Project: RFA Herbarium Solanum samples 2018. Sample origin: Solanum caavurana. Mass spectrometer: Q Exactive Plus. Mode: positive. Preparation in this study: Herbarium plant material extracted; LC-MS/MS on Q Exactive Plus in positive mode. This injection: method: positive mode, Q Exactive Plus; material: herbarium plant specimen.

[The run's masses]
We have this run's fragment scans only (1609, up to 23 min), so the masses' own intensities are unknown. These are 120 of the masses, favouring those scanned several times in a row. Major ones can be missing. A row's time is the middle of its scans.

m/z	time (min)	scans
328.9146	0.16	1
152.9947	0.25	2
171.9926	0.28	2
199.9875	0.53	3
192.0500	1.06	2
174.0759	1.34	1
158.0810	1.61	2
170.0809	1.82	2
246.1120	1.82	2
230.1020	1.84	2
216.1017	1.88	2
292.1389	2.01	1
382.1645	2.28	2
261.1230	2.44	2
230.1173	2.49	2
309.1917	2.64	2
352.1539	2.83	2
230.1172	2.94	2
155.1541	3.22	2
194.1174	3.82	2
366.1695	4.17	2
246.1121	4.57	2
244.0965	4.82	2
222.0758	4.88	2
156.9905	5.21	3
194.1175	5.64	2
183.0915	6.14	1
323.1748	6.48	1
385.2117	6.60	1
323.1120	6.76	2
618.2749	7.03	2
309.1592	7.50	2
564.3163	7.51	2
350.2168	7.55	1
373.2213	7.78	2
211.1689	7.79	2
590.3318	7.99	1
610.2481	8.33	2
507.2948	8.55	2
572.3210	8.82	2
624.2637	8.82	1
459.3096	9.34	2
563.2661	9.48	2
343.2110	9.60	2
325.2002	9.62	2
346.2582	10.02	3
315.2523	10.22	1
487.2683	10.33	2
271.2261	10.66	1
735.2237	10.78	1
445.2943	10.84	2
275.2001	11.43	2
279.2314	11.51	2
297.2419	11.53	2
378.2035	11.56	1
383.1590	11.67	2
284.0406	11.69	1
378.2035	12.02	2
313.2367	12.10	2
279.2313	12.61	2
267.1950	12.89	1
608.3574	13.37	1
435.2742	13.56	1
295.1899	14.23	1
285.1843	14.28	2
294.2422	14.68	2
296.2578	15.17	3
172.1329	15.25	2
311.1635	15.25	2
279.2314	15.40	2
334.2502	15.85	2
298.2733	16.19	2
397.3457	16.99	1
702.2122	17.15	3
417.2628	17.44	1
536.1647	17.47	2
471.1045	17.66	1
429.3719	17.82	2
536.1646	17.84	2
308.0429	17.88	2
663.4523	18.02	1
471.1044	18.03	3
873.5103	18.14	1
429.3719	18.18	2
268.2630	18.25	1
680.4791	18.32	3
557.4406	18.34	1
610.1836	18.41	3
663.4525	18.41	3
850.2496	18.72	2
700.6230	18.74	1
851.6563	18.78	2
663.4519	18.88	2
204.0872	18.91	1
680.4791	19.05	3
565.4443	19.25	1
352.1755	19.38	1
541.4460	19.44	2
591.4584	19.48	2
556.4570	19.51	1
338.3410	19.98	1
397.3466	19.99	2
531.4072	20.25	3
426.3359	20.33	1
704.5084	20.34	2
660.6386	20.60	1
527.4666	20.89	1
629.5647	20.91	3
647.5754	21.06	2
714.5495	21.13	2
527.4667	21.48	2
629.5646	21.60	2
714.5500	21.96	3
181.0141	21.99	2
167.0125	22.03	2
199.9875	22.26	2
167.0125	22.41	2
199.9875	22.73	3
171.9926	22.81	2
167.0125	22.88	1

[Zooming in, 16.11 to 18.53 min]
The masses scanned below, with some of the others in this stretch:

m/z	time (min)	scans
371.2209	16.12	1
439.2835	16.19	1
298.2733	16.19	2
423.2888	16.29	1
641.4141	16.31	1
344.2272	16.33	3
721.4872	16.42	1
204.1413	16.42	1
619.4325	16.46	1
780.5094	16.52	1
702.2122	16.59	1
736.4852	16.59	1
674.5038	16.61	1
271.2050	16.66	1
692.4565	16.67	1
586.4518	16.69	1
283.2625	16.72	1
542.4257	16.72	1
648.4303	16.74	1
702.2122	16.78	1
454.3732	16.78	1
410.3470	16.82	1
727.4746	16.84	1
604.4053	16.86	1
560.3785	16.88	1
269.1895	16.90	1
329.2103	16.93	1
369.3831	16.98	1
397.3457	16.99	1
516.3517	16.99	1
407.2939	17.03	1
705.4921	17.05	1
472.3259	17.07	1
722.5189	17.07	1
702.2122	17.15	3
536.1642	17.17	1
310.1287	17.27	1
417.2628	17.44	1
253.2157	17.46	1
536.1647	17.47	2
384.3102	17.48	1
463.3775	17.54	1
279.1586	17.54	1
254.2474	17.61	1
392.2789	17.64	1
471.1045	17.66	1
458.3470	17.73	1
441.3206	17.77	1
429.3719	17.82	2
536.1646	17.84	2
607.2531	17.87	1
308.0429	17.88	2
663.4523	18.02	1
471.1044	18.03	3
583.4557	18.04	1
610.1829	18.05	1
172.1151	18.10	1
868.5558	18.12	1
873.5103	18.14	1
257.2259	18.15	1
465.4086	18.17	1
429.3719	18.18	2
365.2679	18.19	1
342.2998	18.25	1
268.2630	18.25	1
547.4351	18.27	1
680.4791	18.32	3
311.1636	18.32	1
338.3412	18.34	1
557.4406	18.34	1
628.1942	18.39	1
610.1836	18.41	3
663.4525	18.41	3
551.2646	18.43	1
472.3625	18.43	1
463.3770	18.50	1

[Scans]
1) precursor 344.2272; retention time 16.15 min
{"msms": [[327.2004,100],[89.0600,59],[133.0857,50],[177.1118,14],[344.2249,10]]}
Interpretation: Best structure, with high confidence: heptaethylene glycol, OCCOCCOCCOCCOCCOCCOCCO (C14H30O8, [M+NH4]+). Class: Organooxygen compounds.
Peaks:
- 344.2249 C14H34NO8+ (precursor)
- 327.2004 C14H31O8+ loss of NH3
- 177.1118 C8H17O4+ from *CCOCCOCCOCCO
- 133.0857 C6H13O3+ from *CCOCCOCCO
- 89.0600 C4H9O2+ from *CCOCCO
Candidates for C14H30O8 [M+NH4]+, with the chance of each:
- heptaethylene glycol, OCCOCCOCCOCCOCCOCCOCCO 0.94
- something else 0.06

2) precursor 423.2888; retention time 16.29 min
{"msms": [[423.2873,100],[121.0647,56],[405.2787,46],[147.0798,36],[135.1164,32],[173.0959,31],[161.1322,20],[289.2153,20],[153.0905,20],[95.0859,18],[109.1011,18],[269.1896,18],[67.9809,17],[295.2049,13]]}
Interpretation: Tentatively minabeolide 1, CC1=C(C)C(=O)OC(C(C)C2CCC3C4CCC5=CC(=O)C=CC5(C)C4CCC23C)C1 or a related isomer (C28H38O3, [M+H]+). Class: Steroids and steroid derivatives.
Peaks:
- 423.2873 C28H39O3+ (precursor)
- 405.2787 C28H37O2+ loss of H2O
- 295.2049 C21H27O+
- 289.2153 C19H29O2+
- 269.1896 C19H25O+
- 173.0959 C12H13O+
- 161.1322 C12H17+
- 153.0905 C9H13O2+
- 147.0798 C10H11O+
- 135.1164 C10H15+
- 121.0647 C8H9O+
- 109.1011 C8H13+
- 95.0859 C7H11+
Candidates, with the chance of each:
- minabeolide 1, CC1=C(C)C(=O)OC(C(C)C2CCC3C4CCC5=CC(=O)C=CC5(C)C4CCC23C)C1 as [M+H]+ 0.31
- Paraminabeolide D, CC1C(=O)OC(C(O)C(C)C2CCC3C4CCC5=CC(=O)C=CC5(C)C4CCC23C)C1C as [M+H-H2O]+ 0.08
- something else 0.61

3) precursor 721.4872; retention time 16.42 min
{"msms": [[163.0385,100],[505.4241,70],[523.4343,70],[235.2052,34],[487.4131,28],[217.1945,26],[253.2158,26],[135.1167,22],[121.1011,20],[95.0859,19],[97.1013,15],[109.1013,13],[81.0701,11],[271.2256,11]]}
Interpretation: Likely formula C41H68O10 ([M+H]+, ion C41H69O10+).
Peaks:
- 523.4343 C32H59O5+
- 505.4241 C32H57O4+
- 487.4131 C32H55O3+
- 271.2256 C16H31O3+
- 253.2158 C16H29O2+
- 235.2052 C16H27O+
- 217.1945 C16H25+
- 163.0385 C9H7O3+
- 135.1167 C10H15+
- 121.1011 C9H13+
- 109.1013 C8H13+
- 97.1013 C7H13+
- 95.0859 C7H11+
- 81.0701 C6H9+

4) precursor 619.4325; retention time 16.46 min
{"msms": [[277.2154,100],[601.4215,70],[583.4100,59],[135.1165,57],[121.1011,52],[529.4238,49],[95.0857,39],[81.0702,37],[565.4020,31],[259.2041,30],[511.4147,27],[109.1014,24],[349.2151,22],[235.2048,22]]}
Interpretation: Losses from the precursor: H2O to 601.4215, 3 H2O to 565.4020. Small ions: 135.1165 C10H15+, 121.1011 C9H13+, 109.1014 C8H13+, 95.0857 C7H11+, 81.0702 C6H9+. Tentative formulas, best first: C38H60NaO5+ 0.45; C35H64KO6+ 0.10. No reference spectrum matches.

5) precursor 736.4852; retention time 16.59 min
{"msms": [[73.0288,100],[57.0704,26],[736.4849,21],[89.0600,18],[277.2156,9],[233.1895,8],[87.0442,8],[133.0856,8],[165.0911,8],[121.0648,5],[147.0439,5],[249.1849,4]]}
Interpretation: Likely formula C37H66O13 ([M+NH4]+, ion C37H70NO13+). Class: Benzene and substituted derivatives.
Peaks:
- 736.4849 C37H70NO13+ (precursor)
- 277.2156 C18H29O2+
- 249.1849 C16H25O2+
- 233.1895 C16H25O+
- 165.0911 C10H13O2+
- 147.0439 C9H7O2+
- 133.0856 C6H13O3+
- 121.0648 C8H9O+
- 89.0600 C4H9O2+
- 87.0442 C4H7O2+
- 73.0288 C3H5O2+
- 57.0704 C4H9+
Candidates for C37H66O13 [M+NH4]+, with the chance of each:
- CC(C)(C)CC(C)(C)c1ccc(OCCOCCOCCOCCOCCOCCOCCOCCOCCOCCOCCOC=O)cc1 (in silico) 0.13
- CCCCCCCCc1ccc(OCCOCCOCCOCCOCCOCCOCCOCCOCCOCCOCC(=O)OC)cc1 0.03
- something else 0.84

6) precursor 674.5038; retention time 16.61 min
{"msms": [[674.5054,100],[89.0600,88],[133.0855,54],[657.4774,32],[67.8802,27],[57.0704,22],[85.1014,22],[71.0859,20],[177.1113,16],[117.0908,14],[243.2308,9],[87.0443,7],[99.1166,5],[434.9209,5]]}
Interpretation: Tentatively CCCCCCCCCCCOCCOCCOCCOCCOCCOCCOCCOCCOCCOCCOCCO or a related isomer (C33H68O12, [M+NH4]+). Class: Organooxygen compounds.
Peaks:
- 674.5054 C33H72NO12+ (precursor)
- 657.4774 C33H69O12+ loss of NH3
- 243.2308 C15H31O2+
- 177.1113 C8H17O4+
- 133.0855 C6H13O3+
- 117.0908 C6H13O2+
- 99.1166 C7H15+
- 89.0600 C4H9O2+
- 87.0443 C4H7O2+
- 85.1014 C6H13+
- 71.0859 C5H11+
- 57.0704 C4H9+

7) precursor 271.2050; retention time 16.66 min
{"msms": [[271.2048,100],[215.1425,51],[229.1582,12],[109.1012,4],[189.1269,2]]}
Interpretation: Ion formula C19H27O+; adduct and structure open.
Peaks:
- 271.2048 C19H27O+ (precursor)
- 229.1582 C16H21O+ loss of C3H6
- 215.1425 C15H19O+ loss of C4H8
- 189.1269 C13H17O+ loss of C6H10
- 109.1012 C8H13+

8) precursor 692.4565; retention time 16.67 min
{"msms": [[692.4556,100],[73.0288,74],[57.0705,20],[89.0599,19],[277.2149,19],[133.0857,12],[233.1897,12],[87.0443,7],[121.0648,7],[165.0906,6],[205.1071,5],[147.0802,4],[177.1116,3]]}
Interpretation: Likely formula C35H62O12 ([M+NH4]+, ion C35H66NO12+). Class: Benzene and substituted derivatives.
Peaks:
- 692.4556 C35H66NO12+ (precursor)
- 277.2149 C18H29O2+
- 233.1897 C16H25O+
- 205.1071 C9H17O5+
- 177.1116 C8H17O4+
- 165.0906 C10H13O2+
- 147.0802 C10H11O+
- 133.0857 C6H13O3+
- 121.0648 C8H9O+
- 89.0599 C4H9O2+
- 87.0443 C4H7O2+
- 73.0288 C3H5O2+
- 57.0705 C4H9+
Candidates for C35H62O12 [M+NH4]+, with the chance of each:
- CC(C)(C)CC(C)(C)c1ccc(OCCOCCOCCOCCOCCOCCOCCOCCOCCOCCOC=O)cc1 (in silico) 0.15
- something else 0.85

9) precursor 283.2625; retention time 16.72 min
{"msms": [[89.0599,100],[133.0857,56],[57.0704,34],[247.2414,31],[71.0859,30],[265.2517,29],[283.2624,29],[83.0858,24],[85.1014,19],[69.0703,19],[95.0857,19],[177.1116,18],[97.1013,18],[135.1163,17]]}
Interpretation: Ion formula C18H35O2+; adduct and structure open.
Peaks:
- 283.2624 C18H35O2+ (precursor)
- 265.2517 C18H33O+ loss of H2O
- 247.2414 C18H31+ loss of 2 H2O
- 135.1163 C10H15+
- 97.1013 C7H13+
- 95.0857 C7H11+
- 85.1014 C6H13+
- 83.0858 C6H11+
- 71.0859 C5H11+
- 69.0703 C5H9+
- 57.0704 C4H9+

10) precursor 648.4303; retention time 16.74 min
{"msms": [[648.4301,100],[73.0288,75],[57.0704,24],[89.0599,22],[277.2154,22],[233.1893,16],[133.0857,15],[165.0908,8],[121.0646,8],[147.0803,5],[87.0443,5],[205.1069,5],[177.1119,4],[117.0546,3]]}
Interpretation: Likely formula C33H58O11 ([M+NH4]+, ion C33H62NO11+). Class: Benzene and substituted derivatives.
Peaks:
- 648.4301 C33H62NO11+ (precursor)
- 277.2154 C18H29O2+
- 233.1893 C16H25O+
- 205.1069 C9H17O5+
- 177.1119 C8H17O4+
- 165.0908 C10H13O2+
- 147.0803 C10H11O+
- 133.0857 C6H13O3+
- 121.0646 C8H9O+
- 117.0546 C5H9O3+
- 89.0599 C4H9O2+
- 87.0443 C4H7O2+
- 73.0288 C3H5O2+
- 57.0704 C4H9+
Candidates for C33H58O11 [M+NH4]+, with the chance of each:
- CC(C)(C)CC(C)(C)c1ccc(OCCOCCOCCOCCOCCOCCOCCOCCOCCOC=O)cc1 (in silico) 0.16
- something else 0.84

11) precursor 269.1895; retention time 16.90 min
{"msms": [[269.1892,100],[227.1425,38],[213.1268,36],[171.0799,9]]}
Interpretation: Ion formula C19H25O+; adduct and structure open.
Peaks:
- 269.1892 C19H25O+ (precursor)
- 227.1425 C16H19O+ loss of C3H6
- 213.1268 C15H17O+ loss of C4H8
- 171.0799 C12H11O+ loss of C7H14

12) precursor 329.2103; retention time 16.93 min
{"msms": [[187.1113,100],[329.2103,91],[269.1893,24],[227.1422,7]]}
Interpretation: Ion formula C21H29O3+; adduct and structure open. Class: Prenol lipids.
Peaks:
- 329.2103 C21H29O3+ (precursor)
- 269.1893 C19H25O+ loss of C2H4O2
- 227.1422 C16H19O+
- 187.1113 C13H15O+

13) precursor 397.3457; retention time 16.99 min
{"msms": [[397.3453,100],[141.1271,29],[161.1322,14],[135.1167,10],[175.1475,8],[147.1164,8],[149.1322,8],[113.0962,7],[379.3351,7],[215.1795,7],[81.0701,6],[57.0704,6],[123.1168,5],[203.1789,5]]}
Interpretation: Ion formula C28H45O+; adduct and structure open. Class: Steroids and steroid derivatives.
Peaks:
- 397.3453 C28H45O+ (precursor)
- 379.3351 C28H43+ loss of H2O
- 215.1795 C16H23+
- 203.1789 C15H23+
- 175.1475 C13H19+
- 161.1322 C12H17+
- 149.1322 C11H17+
- 147.1164 C11H15+
- 141.1271 C9H17O+
- 135.1167 C10H15+
- 123.1168 C9H15+
- 113.0962 C7H13O+
- 81.0701 C6H9+
- 57.0704 C4H9+
Candidates for C28H46O2 [M+H-H2O]+, with the chance of each:
- CC(CCC(=O)C(C)(C)C)C1CCC2C3CC=C4CC(O)CCC4(C)C3CCC12C 0.20
- CC(C)CC(=O)CCC(C)C1CCC2C3CC=C4CC(O)CCC4(C)C3CCC12C 0.03
- something else 0.77

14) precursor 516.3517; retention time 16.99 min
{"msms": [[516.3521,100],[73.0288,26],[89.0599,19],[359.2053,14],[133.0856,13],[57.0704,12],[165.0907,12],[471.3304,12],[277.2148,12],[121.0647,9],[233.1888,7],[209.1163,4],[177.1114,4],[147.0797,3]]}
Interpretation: Likely formula C27H46O8 ([M+NH4]+, ion C27H50NO8+).
Peaks:
- 516.3521 C27H50NO8+ (precursor)
- 471.3304 C26H47O7+ loss of CH3NO
- 359.2053 C18H31O7+
- 233.1888 C16H25O+
- 209.1163 C12H17O3+
- 165.0907 C10H13O2+
- 147.0797 C10H11O+
- 121.0647 C8H9O+
- 73.0288 C3H5O2+
- 57.0704 C4H9+
Candidates for C27H46O8 [M+NH4]+, with the chance of each:
- CC(C)(C)CC(C)(C)c1ccc(OCCOCCOCCOCCOCCOCCOC=O)cc1 (in silico) 0.16
- something else 0.84

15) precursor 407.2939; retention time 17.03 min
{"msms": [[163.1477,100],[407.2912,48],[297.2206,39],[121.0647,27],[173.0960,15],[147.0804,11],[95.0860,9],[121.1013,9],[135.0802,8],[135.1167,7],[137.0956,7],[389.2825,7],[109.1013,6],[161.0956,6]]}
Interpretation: Best ion formula, uncertain: C28H39O2+. Class: Steroids and steroid derivatives.
Peaks:
- 407.2912 C28H39O2+ (precursor)
- 389.2825 C28H37O+ loss of H2O
- 297.2206 C21H29O+
- 173.0960 C12H13O+
- 163.1477 C12H19+
- 161.0956 C11H13O+
- 147.0804 C10H11O+
- 137.0956 C9H13O+
- 135.1167 C10H15+
- 135.0802 C9H11O+
- 121.1013 C9H13+
- 121.0647 C8H9O+
- 109.1013 C8H13+
- 95.0860 C7H11+

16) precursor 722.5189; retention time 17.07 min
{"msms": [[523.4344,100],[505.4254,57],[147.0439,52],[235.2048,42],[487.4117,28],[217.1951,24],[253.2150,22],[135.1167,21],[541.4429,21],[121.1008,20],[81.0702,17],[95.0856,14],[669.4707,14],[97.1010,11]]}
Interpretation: Likely formula C41H68O9 ([M+NH4]+, ion C41H72NO9+).
Peaks:
- 669.4707 C41H65O7+ loss of 2 H2O + NH3
- 523.4344 C32H59O5+
- 505.4254 C32H57O4+
- 253.2150 C16H29O2+
- 235.2048 C16H27O+
- 217.1951 C16H25+
- 147.0439 C9H7O2+
- 135.1167 C10H15+
- 121.1008 C9H13+
- 97.1010 C7H13+
- 95.0856 C7H11+
- 81.0702 C6H9+

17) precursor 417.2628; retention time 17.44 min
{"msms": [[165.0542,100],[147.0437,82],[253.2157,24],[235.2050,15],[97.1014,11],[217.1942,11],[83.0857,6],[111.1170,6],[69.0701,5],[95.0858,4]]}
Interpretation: Best ion formula, uncertain: C25H37O5+.
Peaks:
- 253.2157 C16H29O2+
- 235.2050 C16H27O+
- 217.1942 C16H25+
- 165.0542 C9H9O3+
- 147.0437 C9H7O2+
- 111.1170 C8H15+
- 97.1014 C7H13+
- 95.0858 C7H11+
- 83.0857 C6H11+
- 69.0701 C5H9+

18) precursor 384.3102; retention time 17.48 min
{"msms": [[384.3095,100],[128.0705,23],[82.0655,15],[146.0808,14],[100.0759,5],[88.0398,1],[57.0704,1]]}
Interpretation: Ion formula C22H42NO4+; adduct and structure open. Class: Carboxylic acids and derivatives.
Peaks:
- 384.3095 C22H42NO4+ (precursor)
- 146.0808 C6H12NO3+
- 128.0705 C6H10NO2+
- 100.0759 C5H10NO+
- 88.0398 C3H6NO2+
- 82.0655 C5H8N+
- 57.0704 C4H9+

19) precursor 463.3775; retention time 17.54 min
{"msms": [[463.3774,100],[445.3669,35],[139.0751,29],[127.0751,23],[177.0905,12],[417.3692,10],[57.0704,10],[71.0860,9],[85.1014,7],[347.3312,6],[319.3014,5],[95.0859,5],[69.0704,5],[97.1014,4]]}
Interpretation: Ion formula C29H51O4+; adduct and structure open.
Peaks:
- 463.3774 C29H51O4+ (precursor)
- 445.3669 C29H49O3+ loss of H2O
- 347.3312 C24H43O+
- 177.0905 C11H13O2+
- 139.0751 C8H11O2+
- 127.0751 C7H11O2+
- 97.1014 C7H13+
- 95.0859 C7H11+
- 85.1014 C6H13+
- 71.0860 C5H11+
- 69.0704 C5H9+
- 57.0704 C4H9+

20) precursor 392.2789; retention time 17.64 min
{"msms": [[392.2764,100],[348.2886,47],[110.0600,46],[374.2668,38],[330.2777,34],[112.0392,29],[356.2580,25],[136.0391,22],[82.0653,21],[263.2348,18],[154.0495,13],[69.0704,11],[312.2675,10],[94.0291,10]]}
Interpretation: Losses from the precursor: 2 H2O to 356.2580, CO2 to 348.2886. Small ions: 154.0495 C7H8NO3+, 112.0392 C5H6NO2+, 110.0600 C6H8NO+, 94.0291 C5H4NO+, 82.0653 C5H8N+. No formula scored well. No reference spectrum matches.

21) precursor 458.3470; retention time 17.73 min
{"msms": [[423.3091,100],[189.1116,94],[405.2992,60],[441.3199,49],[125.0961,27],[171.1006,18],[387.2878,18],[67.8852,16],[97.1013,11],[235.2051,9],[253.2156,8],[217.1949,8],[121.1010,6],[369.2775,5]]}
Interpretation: Likely formula C25H44O6 ([M+NH4]+, ion C25H48NO6+).
Peaks:
- 441.3199 C25H45O6+ loss of NH3
- 423.3091 C25H43O5+ loss of H2O + NH3
- 405.2992 C25H41O4+ loss of 2 H2O + NH3
- 369.2775 C25H37O2+
- 253.2156 C16H29O2+
- 235.2051 C16H27O+
- 217.1949 C16H25+
- 189.1116 C9H17O4+
- 171.1006 C9H15O3+
- 125.0961 C8H13O+
- 121.1010 C9H13+
- 97.1013 C7H13+

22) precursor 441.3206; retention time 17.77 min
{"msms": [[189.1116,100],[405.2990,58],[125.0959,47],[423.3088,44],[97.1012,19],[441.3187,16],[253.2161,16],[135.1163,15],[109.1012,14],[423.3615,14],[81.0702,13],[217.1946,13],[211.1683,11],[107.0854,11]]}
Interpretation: Elutes with scan 21, and together they fit one molecule, C25H44O6, as [M+NH4]+ there and [M+H]+ here. The ion is then C25H45O6+.
Peaks:
- 441.3187 C25H45O6+ (precursor)
- 423.3088 C25H43O5+ loss of H2O
- 405.2990 C25H41O4+ loss of 2 H2O
- 253.2161 C16H29O2+
- 217.1946 C16H25+
- 211.1683 C13H23O2+
- 189.1116 C9H17O4+
- 135.1163 C10H15+
- 125.0959 C8H13O+
- 109.1012 C8H13+
- 107.0854 C8H11+
- 97.1012 C7H13+
- 81.0702 C6H9+

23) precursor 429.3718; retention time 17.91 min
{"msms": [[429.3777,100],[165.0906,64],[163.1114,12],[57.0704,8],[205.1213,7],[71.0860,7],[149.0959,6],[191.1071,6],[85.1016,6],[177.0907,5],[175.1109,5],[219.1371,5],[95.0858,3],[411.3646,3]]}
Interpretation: Tentative formulas, best first: C29H49O2+ 0.92. Assuming C29H49O2+: peaks explained: 219.1371 C14H19O2+, 205.1213 C13H17O2+, 191.1071 C12H15O2+, 177.0907 C11H13O2+, 175.1109 C12H15O+, 165.0906 C10H13O2+, 163.1114 C11H15O+, 149.0959 C10H13O+, 95.0858 C7H11+, 85.1016 C6H13+, 71.0860 C5H11+, 57.0704 C4H9+. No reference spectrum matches.

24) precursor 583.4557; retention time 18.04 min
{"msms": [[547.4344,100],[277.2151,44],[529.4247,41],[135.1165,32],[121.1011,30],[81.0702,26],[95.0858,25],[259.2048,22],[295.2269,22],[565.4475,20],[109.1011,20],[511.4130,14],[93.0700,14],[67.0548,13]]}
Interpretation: Best ion formula, uncertain: C34H63O7+.
Peaks:
- 547.4344 C34H59O5+ loss of 2 H2O
- 529.4247 C34H57O4+ loss of 3 H2O
- 511.4130 C34H55O3+
- 295.2269 C18H31O3+
- 277.2151 C18H29O2+
- 259.2048 C18H27O+
- 135.1165 C10H15+
- 121.1011 C9H13+
- 109.1011 C8H13+
- 95.0858 C7H11+
- 93.0700 C7H9+
- 81.0702 C6H9+
- 67.0548 C5H7+

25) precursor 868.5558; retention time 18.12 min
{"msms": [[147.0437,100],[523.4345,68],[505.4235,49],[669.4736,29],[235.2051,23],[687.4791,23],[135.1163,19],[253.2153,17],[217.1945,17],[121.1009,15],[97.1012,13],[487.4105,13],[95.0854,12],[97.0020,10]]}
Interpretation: Ion formula C50H78NO11+; adduct and structure open.
Peaks:
- 523.4345 C32H59O5+
- 505.4235 C32H57O4+
- 253.2153 C16H29O2+
- 235.2051 C16H27O+
- 217.1945 C16H25+
- 147.0437 C9H7O2+
- 135.1163 C10H15+
- 121.1009 C9H13+
- 97.1012 C7H13+
- 95.0854 C7H11+

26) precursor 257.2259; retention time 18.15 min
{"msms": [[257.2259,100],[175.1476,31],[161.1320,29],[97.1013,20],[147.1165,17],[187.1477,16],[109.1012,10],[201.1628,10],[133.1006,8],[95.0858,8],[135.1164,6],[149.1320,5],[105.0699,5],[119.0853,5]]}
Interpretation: Ion formula C19H29+; adduct and structure open.
Peaks:
- 257.2259 C19H29+ (precursor)
- 201.1628 C15H21+ loss of C4H8
- 187.1477 C14H19+ loss of C5H10
- 175.1476 C13H19+ loss of C6H10
- 161.1320 C12H17+ loss of C7H12
- 149.1320 C11H17+
- 147.1165 C11H15+
- 135.1164 C10H15+
- 133.1006 C10H13+
- 119.0853 C9H11+
- 109.1012 C8H13+
- 105.0699 C8H9+
- 97.1013 C7H13+
- 95.0858 C7H11+

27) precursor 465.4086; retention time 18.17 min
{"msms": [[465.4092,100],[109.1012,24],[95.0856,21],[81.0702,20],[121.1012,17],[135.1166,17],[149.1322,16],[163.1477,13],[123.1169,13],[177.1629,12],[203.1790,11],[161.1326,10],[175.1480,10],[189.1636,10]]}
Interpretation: Best ion formula, uncertain: C33H53O+. Another ion of the same compound would help confirm this.
Peaks:
- 465.4092 C33H53O+ (precursor)
- 203.1790 C15H23+
- 189.1636 C14H21+
- 177.1629 C13H21+
- 175.1480 C13H19+
- 163.1477 C12H19+
- 161.1326 C12H17+
- 149.1322 C11H17+
- 135.1166 C10H15+
- 123.1169 C9H15+
- 121.1012 C9H13+
- 109.1012 C8H13+
- 95.0856 C7H11+
- 81.0702 C6H9+

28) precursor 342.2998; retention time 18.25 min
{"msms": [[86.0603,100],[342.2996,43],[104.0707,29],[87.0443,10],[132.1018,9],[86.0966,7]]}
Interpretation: Putatively GABA-C16:0 (C20H39NO3, [M+H]+): CCCCCCCCCCCCCCCC(=O)NCCCC(=O)O The isomer N-Stearoylglycine fits about as well.
Peaks:
- 342.2996 C20H40NO3+ (precursor)
- 104.0707 C4H10NO2+
- 87.0443 C4H7O2+
- 86.0603 C4H8NO+

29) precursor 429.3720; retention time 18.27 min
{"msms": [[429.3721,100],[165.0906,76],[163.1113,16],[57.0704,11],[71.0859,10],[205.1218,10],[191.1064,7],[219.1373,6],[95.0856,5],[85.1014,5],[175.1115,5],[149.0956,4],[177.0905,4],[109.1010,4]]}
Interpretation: Ion formula C29H49O2+; adduct and structure open. Class: Prenol lipids.
Peaks:
- 429.3721 C29H49O2+ (precursor)
- 219.1373 C14H19O2+
- 205.1218 C13H17O2+
- 191.1064 C12H15O2+
- 177.0905 C11H13O2+
- 175.1115 C12H15O+
- 165.0906 C10H13O2+
- 163.1113 C11H15O+
- 149.0956 C10H13O+
- 109.1010 C8H13+
- 95.0856 C7H11+
- 85.1014 C6H13+
- 71.0859 C5H11+
- 57.0704 C4H9+

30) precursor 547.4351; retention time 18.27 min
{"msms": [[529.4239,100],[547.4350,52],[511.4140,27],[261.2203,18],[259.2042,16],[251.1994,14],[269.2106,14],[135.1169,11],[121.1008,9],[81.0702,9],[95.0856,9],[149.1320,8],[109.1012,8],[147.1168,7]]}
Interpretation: Ion formula C34H59O5+; adduct and structure open.
Peaks:
- 547.4350 C34H59O5+ (precursor)
- 529.4239 C34H57O4+ loss of H2O
- 511.4140 C34H55O3+ loss of 2 H2O
- 269.2106 C16H29O3+
- 261.2203 C18H29O+
- 251.1994 C16H27O2+
- 149.1320 C11H17+
- 147.1168 C11H15+
- 135.1169 C10H15+
- 121.1008 C9H13+
- 109.1012 C8H13+
- 95.0856 C7H11+
- 81.0702 C6H9+

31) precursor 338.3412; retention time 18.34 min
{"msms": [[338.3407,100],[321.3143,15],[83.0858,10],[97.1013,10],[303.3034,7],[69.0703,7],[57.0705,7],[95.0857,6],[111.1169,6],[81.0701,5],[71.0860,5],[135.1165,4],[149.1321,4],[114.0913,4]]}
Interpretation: FA 22:1 amide, C22H43NO, [M+H]+ (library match). Double-bond position and branching are not determined. (fatty acid amide).
Peaks:
- 338.3407 C22H44NO+ (precursor)
- 321.3143 C22H41O+ loss of NH3
- 303.3034 C22H39+ loss of H2O + NH3
- 149.1321 C11H17+
- 135.1165 C10H15+
- 114.0913 C6H12NO+
- 111.1169 C8H15+
- 97.1013 C7H13+
- 95.0857 C7H11+
- 83.0858 C6H11+
- 81.0701 C6H9+
- 71.0860 C5H11+
- 69.0703 C5H9+
- 57.0705 C4H9+

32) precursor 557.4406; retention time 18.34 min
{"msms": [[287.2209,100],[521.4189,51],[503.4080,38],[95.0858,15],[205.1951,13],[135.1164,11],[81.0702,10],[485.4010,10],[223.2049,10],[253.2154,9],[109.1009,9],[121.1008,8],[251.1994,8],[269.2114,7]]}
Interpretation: Likely formula C32H60O7 ([M+H]+, ion C32H61O7+).
Peaks:
- 521.4189 C32H57O5+ loss of 2 H2O
- 503.4080 C32H55O4+ loss of 3 H2O
- 287.2209 C16H31O4+
- 269.2114 C16H29O3+
- 253.2154 C16H29O2+
- 251.1994 C16H27O2+
- 223.2049 C15H27O+
- 205.1951 C15H25+
- 135.1164 C10H15+
- 121.1008 C9H13+
- 109.1009 C8H13+
- 95.0858 C7H11+
- 81.0702 C6H9+

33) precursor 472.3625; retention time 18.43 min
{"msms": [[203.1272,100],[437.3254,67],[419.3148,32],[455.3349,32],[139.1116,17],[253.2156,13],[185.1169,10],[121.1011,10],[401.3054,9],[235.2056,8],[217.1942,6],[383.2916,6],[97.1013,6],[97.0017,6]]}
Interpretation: Best ion formula, uncertain: C26H50NO6+.
Peaks:
- 455.3349 C26H47O6+ loss of NH3
- 437.3254 C26H45O5+ loss of H2O + NH3
- 419.3148 C26H43O4+ loss of 2 H2O + NH3
- 401.3054 C26H41O3+
- 253.2156 C16H29O2+
- 235.2056 C16H27O+
- 217.1942 C16H25+
- 203.1272 C10H19O4+
- 185.1169 C10H17O3+
- 139.1116 C9H15O+
- 121.1011 C9H13+
- 97.1013 C7H13+

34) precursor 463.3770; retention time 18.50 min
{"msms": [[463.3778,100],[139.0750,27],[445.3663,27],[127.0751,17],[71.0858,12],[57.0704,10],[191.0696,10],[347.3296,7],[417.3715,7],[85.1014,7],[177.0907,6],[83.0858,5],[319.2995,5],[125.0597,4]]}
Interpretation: Ion formula C29H51O4+; adduct and structure open.
Peaks:
- 463.3778 C29H51O4+ (precursor)
- 445.3663 C29H49O3+ loss of H2O
- 417.3715 C28H49O2+ loss of CH2O2
- 347.3296 C24H43O+
- 319.2995 C22H39O+
- 191.0696 C11H11O3+
- 177.0907 C11H13O2+
- 139.0750 C8H11O2+
- 127.0751 C7H11O2+
- 125.0597 C7H9O2+
- 85.1014 C6H13+
- 83.0858 C6H11+
- 71.0858 C5H11+
- 57.0704 C4H9+

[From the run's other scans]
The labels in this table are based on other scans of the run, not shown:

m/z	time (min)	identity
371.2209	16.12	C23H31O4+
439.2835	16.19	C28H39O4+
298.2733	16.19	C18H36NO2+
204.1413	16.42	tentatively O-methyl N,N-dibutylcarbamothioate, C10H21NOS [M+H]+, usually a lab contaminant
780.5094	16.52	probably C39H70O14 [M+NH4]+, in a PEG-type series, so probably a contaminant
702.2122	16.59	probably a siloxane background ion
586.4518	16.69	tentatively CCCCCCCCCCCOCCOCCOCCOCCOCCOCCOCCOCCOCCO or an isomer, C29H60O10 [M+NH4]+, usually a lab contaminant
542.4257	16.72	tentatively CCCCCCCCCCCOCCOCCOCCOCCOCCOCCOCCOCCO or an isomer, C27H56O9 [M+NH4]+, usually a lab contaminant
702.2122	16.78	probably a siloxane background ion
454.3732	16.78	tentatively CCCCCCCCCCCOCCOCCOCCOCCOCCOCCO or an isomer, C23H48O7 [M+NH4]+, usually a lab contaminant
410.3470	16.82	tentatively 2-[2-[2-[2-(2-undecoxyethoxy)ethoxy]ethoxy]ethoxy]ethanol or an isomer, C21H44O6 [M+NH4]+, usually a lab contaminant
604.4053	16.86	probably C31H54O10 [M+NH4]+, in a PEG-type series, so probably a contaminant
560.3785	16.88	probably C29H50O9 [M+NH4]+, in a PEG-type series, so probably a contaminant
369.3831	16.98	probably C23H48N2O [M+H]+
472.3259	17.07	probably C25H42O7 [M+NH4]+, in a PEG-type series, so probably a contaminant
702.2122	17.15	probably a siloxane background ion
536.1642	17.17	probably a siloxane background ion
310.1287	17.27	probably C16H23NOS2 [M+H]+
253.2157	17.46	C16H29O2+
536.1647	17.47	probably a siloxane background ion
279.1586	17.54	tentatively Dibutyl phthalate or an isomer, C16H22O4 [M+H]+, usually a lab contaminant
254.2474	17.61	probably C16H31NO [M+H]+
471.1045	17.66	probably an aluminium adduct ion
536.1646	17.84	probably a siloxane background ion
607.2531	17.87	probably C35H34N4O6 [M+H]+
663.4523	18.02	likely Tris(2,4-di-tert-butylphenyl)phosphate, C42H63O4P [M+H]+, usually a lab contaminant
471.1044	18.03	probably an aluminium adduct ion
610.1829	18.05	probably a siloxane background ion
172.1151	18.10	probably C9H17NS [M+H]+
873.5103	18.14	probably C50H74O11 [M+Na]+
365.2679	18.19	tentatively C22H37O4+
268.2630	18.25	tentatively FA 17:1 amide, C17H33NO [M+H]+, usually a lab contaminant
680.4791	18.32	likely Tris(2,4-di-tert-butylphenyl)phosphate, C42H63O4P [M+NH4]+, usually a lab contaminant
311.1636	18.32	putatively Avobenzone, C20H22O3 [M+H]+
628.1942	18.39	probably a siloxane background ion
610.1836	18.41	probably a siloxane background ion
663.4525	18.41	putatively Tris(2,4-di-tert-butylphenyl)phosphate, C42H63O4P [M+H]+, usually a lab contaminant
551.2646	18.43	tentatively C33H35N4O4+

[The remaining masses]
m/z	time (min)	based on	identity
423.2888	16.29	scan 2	tentatively minabeolide 1 or an isomer, C28H38O3 [M+H]+
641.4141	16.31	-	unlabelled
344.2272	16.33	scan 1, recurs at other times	heptaethylene glycol, C14H30O8 [M+NH4]+, usually a lab contaminant (perhaps background, or a peak's tail)
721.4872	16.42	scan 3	probably C41H68O10 [M+H]+
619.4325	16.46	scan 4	unlabelled
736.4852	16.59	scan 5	probably C37H66O13 [M+NH4]+, in a PEG-type series, so probably a contaminant
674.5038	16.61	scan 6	tentatively CCCCCCCCCCCOCCOCCOCCOCCOCCOCCOCCOCCOCCOCCOCCO or an isomer, C33H68O12 [M+NH4]+, usually a lab contaminant
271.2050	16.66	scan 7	C19H27O+
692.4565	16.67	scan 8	probably C35H62O12 [M+NH4]+, in a PEG-type series, so probably a contaminant
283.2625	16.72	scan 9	C18H35O2+
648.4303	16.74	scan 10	probably C33H58O11 [M+NH4]+, in a PEG-type series, so probably a contaminant
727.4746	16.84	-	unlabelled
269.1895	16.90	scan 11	C19H25O+
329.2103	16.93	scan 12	C21H29O3+
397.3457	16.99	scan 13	C28H45O+
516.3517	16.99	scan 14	probably C27H46O8 [M+NH4]+, in a PEG-type series, so probably a contaminant
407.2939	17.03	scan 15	tentatively C28H39O2+
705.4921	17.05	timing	probably [M+H]+ of the molecule that gives 722.5189 (C41H68O9)
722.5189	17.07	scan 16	probably C41H68O9 [M+NH4]+
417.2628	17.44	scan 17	tentatively C25H37O5+
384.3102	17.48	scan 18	C22H42NO4+
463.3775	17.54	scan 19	C29H51O4+
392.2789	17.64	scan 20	unlabelled
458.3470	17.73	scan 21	probably C25H44O6 [M+NH4]+
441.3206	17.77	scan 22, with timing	probably [M+H]+ of the molecule that gives 458.3470 (C25H44O6)
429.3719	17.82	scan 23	unlabelled
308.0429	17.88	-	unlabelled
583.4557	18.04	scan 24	tentatively C34H63O7+
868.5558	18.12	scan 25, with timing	probably [M+NH4]+ of the molecule that gives 873.5103 (C50H74O11)
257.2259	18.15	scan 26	C19H29+
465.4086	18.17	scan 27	tentatively C33H53O+
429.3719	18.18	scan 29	C29H49O2+
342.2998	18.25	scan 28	putatively GABA-C16:0 or an isomer, C20H39NO3 [M+H]+
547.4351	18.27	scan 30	C34H59O5+
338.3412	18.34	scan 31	putatively FA 22:1 amide, C22H43NO [M+H]+, usually a lab contaminant
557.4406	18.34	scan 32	probably C32H60O7 [M+H]+
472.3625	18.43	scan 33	tentatively C26H50NO6+
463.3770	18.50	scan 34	C29H51O4+

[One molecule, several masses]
- At 17.07 min, 2 masses probably come from one molecule, C41H68O9: 722.5189 [M+NH4]+ and 705.4921 [M+H]+.
- At 17.73 min, 2 masses probably come from one molecule, C25H44O6: 458.3470 [M+NH4]+ and 441.3206 [M+H]+.
- At 18.14 min, 2 masses probably come from one molecule, C50H74O11: 873.5103 [M+Na]+ and 868.5558 [M+NH4]+.